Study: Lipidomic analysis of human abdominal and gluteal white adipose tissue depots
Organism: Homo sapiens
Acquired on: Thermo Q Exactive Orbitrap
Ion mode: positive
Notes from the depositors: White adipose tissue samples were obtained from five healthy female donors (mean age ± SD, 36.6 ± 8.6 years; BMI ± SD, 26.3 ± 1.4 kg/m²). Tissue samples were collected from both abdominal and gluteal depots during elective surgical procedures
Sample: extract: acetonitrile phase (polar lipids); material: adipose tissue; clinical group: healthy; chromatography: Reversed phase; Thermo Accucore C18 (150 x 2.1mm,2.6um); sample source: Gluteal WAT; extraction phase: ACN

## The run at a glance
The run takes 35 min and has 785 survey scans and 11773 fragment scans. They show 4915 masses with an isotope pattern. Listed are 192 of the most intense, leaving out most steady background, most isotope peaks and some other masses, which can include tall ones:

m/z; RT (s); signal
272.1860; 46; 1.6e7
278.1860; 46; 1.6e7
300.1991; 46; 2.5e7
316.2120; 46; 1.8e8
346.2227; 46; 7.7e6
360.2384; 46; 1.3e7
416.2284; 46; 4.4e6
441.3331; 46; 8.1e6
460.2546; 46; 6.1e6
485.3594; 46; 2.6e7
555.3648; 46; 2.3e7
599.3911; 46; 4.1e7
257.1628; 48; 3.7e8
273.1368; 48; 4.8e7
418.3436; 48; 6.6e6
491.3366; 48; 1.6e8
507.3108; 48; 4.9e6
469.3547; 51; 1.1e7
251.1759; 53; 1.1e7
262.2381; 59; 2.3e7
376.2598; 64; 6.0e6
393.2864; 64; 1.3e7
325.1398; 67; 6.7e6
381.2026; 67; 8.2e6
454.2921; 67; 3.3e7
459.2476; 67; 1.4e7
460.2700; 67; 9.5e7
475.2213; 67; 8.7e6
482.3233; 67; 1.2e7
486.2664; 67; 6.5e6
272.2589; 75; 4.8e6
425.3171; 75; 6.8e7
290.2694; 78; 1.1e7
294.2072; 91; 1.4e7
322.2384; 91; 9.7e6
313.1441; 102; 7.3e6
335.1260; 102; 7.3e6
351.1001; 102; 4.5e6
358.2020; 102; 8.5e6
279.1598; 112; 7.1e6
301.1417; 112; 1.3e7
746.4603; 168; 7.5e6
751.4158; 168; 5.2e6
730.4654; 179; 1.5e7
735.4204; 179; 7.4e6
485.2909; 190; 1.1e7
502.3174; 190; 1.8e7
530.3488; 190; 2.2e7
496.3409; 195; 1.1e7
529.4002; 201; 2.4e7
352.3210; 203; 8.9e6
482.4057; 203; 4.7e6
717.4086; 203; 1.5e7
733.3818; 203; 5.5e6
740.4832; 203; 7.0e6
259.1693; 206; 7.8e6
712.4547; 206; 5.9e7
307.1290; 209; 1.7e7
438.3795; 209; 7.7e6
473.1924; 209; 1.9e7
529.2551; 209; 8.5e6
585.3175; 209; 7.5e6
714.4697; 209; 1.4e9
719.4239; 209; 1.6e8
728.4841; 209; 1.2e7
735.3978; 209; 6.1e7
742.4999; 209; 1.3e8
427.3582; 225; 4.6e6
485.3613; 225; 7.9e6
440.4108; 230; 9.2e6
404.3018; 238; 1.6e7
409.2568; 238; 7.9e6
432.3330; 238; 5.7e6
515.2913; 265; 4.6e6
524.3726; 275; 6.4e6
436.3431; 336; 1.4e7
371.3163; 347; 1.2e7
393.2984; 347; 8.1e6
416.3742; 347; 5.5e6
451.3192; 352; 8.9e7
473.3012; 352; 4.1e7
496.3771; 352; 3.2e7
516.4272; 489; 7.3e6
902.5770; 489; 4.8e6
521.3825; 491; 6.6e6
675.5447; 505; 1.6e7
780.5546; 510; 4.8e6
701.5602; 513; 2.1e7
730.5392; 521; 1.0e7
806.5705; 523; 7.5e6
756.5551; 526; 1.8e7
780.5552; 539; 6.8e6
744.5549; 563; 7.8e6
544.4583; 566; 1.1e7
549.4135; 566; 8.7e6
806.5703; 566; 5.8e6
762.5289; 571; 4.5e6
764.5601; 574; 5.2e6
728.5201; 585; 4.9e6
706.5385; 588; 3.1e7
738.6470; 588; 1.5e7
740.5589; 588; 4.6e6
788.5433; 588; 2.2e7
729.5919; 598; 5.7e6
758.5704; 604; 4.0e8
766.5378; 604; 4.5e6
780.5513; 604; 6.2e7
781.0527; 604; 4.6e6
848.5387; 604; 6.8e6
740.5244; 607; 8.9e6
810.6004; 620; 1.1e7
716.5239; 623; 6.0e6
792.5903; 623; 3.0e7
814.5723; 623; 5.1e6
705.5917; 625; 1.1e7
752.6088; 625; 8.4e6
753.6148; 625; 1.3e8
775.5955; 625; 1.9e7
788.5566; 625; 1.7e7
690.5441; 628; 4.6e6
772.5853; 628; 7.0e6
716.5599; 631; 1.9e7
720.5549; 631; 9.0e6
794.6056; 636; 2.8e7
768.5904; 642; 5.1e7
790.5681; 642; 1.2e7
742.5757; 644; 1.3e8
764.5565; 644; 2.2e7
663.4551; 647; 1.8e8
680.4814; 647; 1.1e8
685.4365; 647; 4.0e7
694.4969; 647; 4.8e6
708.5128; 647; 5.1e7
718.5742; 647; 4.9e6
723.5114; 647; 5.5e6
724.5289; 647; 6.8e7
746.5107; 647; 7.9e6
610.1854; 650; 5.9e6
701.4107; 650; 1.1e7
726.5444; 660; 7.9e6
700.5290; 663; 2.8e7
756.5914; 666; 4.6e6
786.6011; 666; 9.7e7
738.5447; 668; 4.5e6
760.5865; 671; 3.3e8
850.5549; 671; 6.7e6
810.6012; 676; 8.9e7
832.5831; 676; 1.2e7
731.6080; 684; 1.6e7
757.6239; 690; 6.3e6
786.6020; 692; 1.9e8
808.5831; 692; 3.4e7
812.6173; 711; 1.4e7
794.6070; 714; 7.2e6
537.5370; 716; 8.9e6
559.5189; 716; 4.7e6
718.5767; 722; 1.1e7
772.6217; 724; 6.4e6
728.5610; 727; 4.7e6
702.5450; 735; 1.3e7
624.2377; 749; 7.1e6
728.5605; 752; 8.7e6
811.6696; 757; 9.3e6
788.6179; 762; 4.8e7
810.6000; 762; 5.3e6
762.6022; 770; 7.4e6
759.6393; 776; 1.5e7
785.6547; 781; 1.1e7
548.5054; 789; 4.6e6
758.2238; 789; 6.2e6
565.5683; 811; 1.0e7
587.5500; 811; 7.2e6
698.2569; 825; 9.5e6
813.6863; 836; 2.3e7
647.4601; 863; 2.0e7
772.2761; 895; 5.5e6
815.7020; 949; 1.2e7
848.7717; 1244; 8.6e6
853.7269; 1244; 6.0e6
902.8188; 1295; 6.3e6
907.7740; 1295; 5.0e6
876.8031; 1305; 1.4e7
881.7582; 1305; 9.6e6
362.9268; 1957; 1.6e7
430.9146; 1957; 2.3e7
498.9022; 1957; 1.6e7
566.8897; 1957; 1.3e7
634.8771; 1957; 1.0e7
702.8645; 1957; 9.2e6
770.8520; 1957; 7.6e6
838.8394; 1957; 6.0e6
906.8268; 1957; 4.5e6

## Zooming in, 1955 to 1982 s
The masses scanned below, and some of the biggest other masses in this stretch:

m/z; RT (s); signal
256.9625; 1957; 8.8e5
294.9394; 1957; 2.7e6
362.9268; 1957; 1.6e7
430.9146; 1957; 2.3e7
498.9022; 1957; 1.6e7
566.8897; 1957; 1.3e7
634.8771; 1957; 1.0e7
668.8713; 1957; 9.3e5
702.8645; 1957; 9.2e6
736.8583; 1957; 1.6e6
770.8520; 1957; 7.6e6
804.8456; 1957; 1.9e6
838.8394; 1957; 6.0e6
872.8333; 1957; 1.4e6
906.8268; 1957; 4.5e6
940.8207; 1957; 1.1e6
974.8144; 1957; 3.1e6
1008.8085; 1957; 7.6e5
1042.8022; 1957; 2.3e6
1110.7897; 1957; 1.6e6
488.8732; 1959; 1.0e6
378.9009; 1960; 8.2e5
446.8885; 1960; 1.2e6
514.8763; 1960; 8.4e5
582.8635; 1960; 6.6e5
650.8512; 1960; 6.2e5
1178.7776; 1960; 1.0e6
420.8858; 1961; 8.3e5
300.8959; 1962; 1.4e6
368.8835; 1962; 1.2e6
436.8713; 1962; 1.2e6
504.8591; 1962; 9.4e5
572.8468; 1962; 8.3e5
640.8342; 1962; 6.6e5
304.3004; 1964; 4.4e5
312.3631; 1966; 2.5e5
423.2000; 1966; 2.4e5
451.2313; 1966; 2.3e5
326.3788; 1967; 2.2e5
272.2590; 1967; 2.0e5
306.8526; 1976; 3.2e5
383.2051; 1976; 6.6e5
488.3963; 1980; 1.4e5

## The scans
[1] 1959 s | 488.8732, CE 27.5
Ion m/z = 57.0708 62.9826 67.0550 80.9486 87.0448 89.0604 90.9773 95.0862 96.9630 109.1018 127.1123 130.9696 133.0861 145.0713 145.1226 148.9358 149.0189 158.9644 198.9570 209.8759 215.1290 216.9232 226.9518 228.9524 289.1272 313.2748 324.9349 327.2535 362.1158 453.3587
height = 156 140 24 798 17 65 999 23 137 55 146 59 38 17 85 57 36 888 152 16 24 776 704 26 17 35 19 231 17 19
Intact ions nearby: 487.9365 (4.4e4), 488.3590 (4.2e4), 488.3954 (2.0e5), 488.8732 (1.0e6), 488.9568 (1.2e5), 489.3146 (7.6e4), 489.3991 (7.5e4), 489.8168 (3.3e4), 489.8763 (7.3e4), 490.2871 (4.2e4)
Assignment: Reads as inorganic or metal-containing ion. (p = 0.80)

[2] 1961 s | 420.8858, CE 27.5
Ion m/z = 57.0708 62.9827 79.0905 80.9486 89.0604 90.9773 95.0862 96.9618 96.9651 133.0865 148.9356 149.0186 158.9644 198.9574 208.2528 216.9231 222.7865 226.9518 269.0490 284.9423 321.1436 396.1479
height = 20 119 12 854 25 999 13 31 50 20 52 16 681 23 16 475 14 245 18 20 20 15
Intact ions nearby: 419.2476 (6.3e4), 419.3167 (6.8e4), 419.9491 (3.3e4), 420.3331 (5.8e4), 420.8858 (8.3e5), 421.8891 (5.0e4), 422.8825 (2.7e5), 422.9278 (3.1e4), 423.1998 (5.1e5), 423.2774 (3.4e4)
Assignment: Reads as inorganic or metal-containing ion. (p = 0.80)

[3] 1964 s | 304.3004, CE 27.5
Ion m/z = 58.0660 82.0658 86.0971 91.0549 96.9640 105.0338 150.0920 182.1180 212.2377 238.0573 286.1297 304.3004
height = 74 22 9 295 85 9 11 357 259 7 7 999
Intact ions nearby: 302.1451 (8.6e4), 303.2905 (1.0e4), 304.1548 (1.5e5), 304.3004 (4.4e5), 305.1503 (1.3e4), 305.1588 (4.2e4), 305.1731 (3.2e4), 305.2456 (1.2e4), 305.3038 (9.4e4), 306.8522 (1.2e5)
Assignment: [M]+ of C21H38N: Benzododecinium, CCCCCCCCCCCC[N+](C)(C)Cc1ccccc1, or an isomer much like it. (p = 0.98). Class: Benzene and substituted derivatives.
Fragment ions: 58.0660 C3H8N+; 82.0658 C5H8N+; 91.0549 C7H7+; 212.2377 C14H30N+ loss of C7H8; 304.3004 C21H38N+ precursor

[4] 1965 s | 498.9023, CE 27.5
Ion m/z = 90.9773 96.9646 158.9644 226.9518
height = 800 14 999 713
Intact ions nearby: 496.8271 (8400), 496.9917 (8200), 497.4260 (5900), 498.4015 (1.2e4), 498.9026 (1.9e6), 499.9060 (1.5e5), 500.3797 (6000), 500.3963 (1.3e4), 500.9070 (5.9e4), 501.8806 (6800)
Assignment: Reads as salt cluster ion. (p = 0.96)

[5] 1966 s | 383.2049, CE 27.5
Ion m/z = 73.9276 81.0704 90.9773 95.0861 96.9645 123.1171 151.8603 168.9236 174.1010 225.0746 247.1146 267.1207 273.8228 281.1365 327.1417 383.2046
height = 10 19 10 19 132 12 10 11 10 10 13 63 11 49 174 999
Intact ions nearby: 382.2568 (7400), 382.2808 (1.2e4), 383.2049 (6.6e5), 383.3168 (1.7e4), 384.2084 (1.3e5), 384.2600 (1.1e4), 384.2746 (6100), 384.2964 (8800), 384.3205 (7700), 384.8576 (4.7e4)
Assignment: [M+Na]+ of C18H32O7, probably Tributyl citrate, CCCCOC(=O)CC(O)(CC(=O)OCCCC)C(=O)OCCCC. (p = 0.85). Class: Carboxylic acids and derivatives.
Chance of each structure for C18H32O7 [M+Na]+: Tributyl citrate, CCCCOC(=O)CC(O)(CC(=O)OCCCC)C(=O)OCCCC, p=0.85; tris(2-methylpropyl) 2-hydroxypropane-1,2,3-tricarboxylate, CC(C)COC(=O)CC(O)(CC(=O)OCC(C)C)C(=O)OCC(C)C, p=0.06; not listed, p=0.09
Fragment ions: 81.0704 C6H9+; 95.0861 C7H11+; 123.1171 C9H15+; 225.0746 C9H14NaO5+; 267.1207 C12H20NaO5+; 281.1365 C13H22NaO5+; 327.1417 C14H24NaO7+ loss of C4H8; 383.2046 C18H32NaO7+ precursor

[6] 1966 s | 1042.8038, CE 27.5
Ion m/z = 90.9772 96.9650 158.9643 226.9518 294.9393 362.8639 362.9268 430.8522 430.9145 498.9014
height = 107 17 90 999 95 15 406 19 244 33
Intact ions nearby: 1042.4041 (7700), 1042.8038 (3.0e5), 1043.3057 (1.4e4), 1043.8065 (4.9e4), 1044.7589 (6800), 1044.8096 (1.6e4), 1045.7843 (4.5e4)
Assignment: Reads as salt cluster ion. (p = 0.90)

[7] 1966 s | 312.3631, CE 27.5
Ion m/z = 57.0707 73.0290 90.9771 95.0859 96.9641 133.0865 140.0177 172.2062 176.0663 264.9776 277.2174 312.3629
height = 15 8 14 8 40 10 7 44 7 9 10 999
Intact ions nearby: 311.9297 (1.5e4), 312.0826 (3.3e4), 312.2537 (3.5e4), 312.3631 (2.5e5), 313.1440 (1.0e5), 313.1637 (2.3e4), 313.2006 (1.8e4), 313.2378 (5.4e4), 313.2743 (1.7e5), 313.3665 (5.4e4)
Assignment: Ion formula probably C21H46N+.

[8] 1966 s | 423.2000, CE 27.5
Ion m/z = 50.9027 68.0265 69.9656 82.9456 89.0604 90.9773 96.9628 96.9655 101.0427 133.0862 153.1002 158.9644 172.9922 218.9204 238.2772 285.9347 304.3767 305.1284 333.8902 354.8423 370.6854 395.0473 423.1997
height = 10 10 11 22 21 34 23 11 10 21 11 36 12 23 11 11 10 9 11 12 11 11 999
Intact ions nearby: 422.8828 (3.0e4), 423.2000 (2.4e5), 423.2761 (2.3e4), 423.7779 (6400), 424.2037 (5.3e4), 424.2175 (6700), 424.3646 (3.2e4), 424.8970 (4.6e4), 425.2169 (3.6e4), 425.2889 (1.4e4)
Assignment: Composition C20H32NaO8+; not identified further. This ion alone may not settle the call.

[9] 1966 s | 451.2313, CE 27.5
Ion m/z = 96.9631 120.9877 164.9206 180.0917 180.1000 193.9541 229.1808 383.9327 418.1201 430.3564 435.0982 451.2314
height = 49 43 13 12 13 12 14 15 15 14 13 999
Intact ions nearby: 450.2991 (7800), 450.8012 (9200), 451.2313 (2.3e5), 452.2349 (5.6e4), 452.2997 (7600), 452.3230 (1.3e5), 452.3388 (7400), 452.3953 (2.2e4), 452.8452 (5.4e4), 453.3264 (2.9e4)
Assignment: Ion formula probably C22H36NaO8+. This ion alone may not settle the call.

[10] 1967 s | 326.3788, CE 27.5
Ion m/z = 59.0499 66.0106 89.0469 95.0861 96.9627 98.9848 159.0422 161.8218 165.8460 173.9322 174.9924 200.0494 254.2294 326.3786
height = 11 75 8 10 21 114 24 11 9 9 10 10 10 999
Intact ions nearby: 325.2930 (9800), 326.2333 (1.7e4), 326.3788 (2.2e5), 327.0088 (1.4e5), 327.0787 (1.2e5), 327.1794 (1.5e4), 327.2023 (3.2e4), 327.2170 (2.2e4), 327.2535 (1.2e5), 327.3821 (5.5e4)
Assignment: Ion formula probably C22H48N+. This scan alone may not settle the call.

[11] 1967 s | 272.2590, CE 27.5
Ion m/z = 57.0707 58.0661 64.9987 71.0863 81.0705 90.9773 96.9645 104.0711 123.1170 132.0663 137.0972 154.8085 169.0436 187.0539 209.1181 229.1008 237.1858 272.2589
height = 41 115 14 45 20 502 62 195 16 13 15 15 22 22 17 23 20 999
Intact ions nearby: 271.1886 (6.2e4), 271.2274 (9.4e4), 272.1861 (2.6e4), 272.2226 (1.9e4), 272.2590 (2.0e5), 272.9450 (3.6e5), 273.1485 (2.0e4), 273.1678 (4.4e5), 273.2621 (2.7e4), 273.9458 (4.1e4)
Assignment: C16H34NO2+; most likely C16H33NO2 as [M+H]+. No structure assigned.

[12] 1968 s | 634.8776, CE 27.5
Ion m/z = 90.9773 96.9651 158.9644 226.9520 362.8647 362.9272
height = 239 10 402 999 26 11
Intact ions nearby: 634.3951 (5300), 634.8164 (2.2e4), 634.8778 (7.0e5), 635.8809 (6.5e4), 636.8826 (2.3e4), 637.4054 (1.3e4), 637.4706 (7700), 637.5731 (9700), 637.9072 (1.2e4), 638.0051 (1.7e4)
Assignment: Reads as salt cluster ion. (p = 0.80)

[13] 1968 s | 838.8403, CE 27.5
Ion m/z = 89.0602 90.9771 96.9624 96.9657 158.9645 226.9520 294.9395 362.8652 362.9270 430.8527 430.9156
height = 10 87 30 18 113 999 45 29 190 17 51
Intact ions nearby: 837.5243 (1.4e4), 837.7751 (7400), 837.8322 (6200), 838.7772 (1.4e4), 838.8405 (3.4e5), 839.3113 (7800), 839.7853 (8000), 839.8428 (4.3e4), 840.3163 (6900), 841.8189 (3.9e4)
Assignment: Reads as salt cluster ion. This scan alone may not settle the call. (p = 0.80)

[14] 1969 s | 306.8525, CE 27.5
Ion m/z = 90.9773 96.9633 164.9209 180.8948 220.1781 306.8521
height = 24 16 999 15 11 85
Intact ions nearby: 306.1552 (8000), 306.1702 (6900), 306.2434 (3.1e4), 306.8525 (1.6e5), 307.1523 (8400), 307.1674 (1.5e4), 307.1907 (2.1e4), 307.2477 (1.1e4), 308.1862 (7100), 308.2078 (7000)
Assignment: Reads as inorganic or metal-containing ion. (p = 0.80)

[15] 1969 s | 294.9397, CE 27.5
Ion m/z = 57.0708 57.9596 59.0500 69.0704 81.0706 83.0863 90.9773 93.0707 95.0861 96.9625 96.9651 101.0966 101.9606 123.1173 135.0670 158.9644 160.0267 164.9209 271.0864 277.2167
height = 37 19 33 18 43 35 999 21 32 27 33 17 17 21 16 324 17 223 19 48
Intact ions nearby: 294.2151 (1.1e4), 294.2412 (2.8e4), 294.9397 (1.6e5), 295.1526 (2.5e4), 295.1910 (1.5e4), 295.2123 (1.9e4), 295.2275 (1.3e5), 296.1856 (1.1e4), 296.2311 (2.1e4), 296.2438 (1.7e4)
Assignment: Reads as salt cluster ion. (p = 0.80) The spectrum may be mixed.

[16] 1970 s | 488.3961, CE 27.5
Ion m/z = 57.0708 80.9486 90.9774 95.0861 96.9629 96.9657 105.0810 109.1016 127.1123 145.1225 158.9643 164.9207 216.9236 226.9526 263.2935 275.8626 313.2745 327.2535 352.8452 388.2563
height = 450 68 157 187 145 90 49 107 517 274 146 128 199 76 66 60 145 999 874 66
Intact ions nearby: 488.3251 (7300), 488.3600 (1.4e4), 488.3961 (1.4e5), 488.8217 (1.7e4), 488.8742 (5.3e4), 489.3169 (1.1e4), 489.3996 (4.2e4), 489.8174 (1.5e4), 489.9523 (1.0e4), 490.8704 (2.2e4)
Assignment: Ion formula probably C27H54NO6+.
Fragment ions: 57.0708 C4H9+; 95.0861 C7H11+; 109.1016 C8H13+; 127.1123 C8H15O+; 145.1225 C8H17O2+; 313.2745 C19H37O3+; 327.2535 C19H35O4+

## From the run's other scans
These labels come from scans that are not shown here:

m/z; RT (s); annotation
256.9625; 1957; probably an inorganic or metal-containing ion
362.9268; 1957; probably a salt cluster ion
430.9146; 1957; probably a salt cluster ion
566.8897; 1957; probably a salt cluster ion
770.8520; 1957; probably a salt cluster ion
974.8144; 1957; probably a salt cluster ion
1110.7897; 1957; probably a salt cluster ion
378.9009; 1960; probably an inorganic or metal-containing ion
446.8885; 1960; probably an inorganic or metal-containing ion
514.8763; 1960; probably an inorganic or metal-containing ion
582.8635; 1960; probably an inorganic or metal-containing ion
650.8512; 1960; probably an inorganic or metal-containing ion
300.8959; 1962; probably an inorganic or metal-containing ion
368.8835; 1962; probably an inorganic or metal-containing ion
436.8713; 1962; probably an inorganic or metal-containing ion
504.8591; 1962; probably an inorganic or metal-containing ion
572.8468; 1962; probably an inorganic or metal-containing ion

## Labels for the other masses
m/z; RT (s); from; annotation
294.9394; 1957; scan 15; probably a salt cluster ion
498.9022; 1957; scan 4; probably a salt cluster ion
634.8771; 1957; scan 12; probably a salt cluster ion
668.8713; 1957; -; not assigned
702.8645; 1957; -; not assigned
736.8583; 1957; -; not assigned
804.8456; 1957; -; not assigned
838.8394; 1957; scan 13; probably a salt cluster ion
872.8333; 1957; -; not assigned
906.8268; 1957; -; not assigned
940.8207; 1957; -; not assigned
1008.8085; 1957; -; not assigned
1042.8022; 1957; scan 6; probably a salt cluster ion
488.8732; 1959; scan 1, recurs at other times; probably an inorganic or metal-containing ion (perhaps background, or a peak's tail)
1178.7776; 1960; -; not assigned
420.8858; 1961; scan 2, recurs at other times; probably an inorganic or metal-containing ion (perhaps background, or a peak's tail)
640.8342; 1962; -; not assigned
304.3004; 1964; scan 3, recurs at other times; Benzododecinium or an isomer, C21H38N [M]+, usually a lab contaminant (perhaps background, or a peak's tail)
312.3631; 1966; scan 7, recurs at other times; tentatively C21H46N+ (perhaps background, or a peak's tail)
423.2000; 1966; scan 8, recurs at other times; probably C20H32NaO8+ (perhaps background, or a peak's tail)
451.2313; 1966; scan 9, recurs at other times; tentatively C22H36NaO8+ (perhaps background, or a peak's tail)
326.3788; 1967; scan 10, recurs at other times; tentatively C22H48N+ (perhaps background, or a peak's tail)
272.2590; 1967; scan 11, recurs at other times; probably C16H33NO2 [M+H]+ (perhaps background, or a peak's tail)
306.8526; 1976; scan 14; probably an inorganic or metal-containing ion
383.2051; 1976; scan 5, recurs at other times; likely Tributyl citrate, C18H32O7 [M+Na]+, usually a lab contaminant (perhaps background, or a peak's tail)
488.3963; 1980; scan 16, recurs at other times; tentatively C27H54NO6+ (perhaps background, or a peak's tail)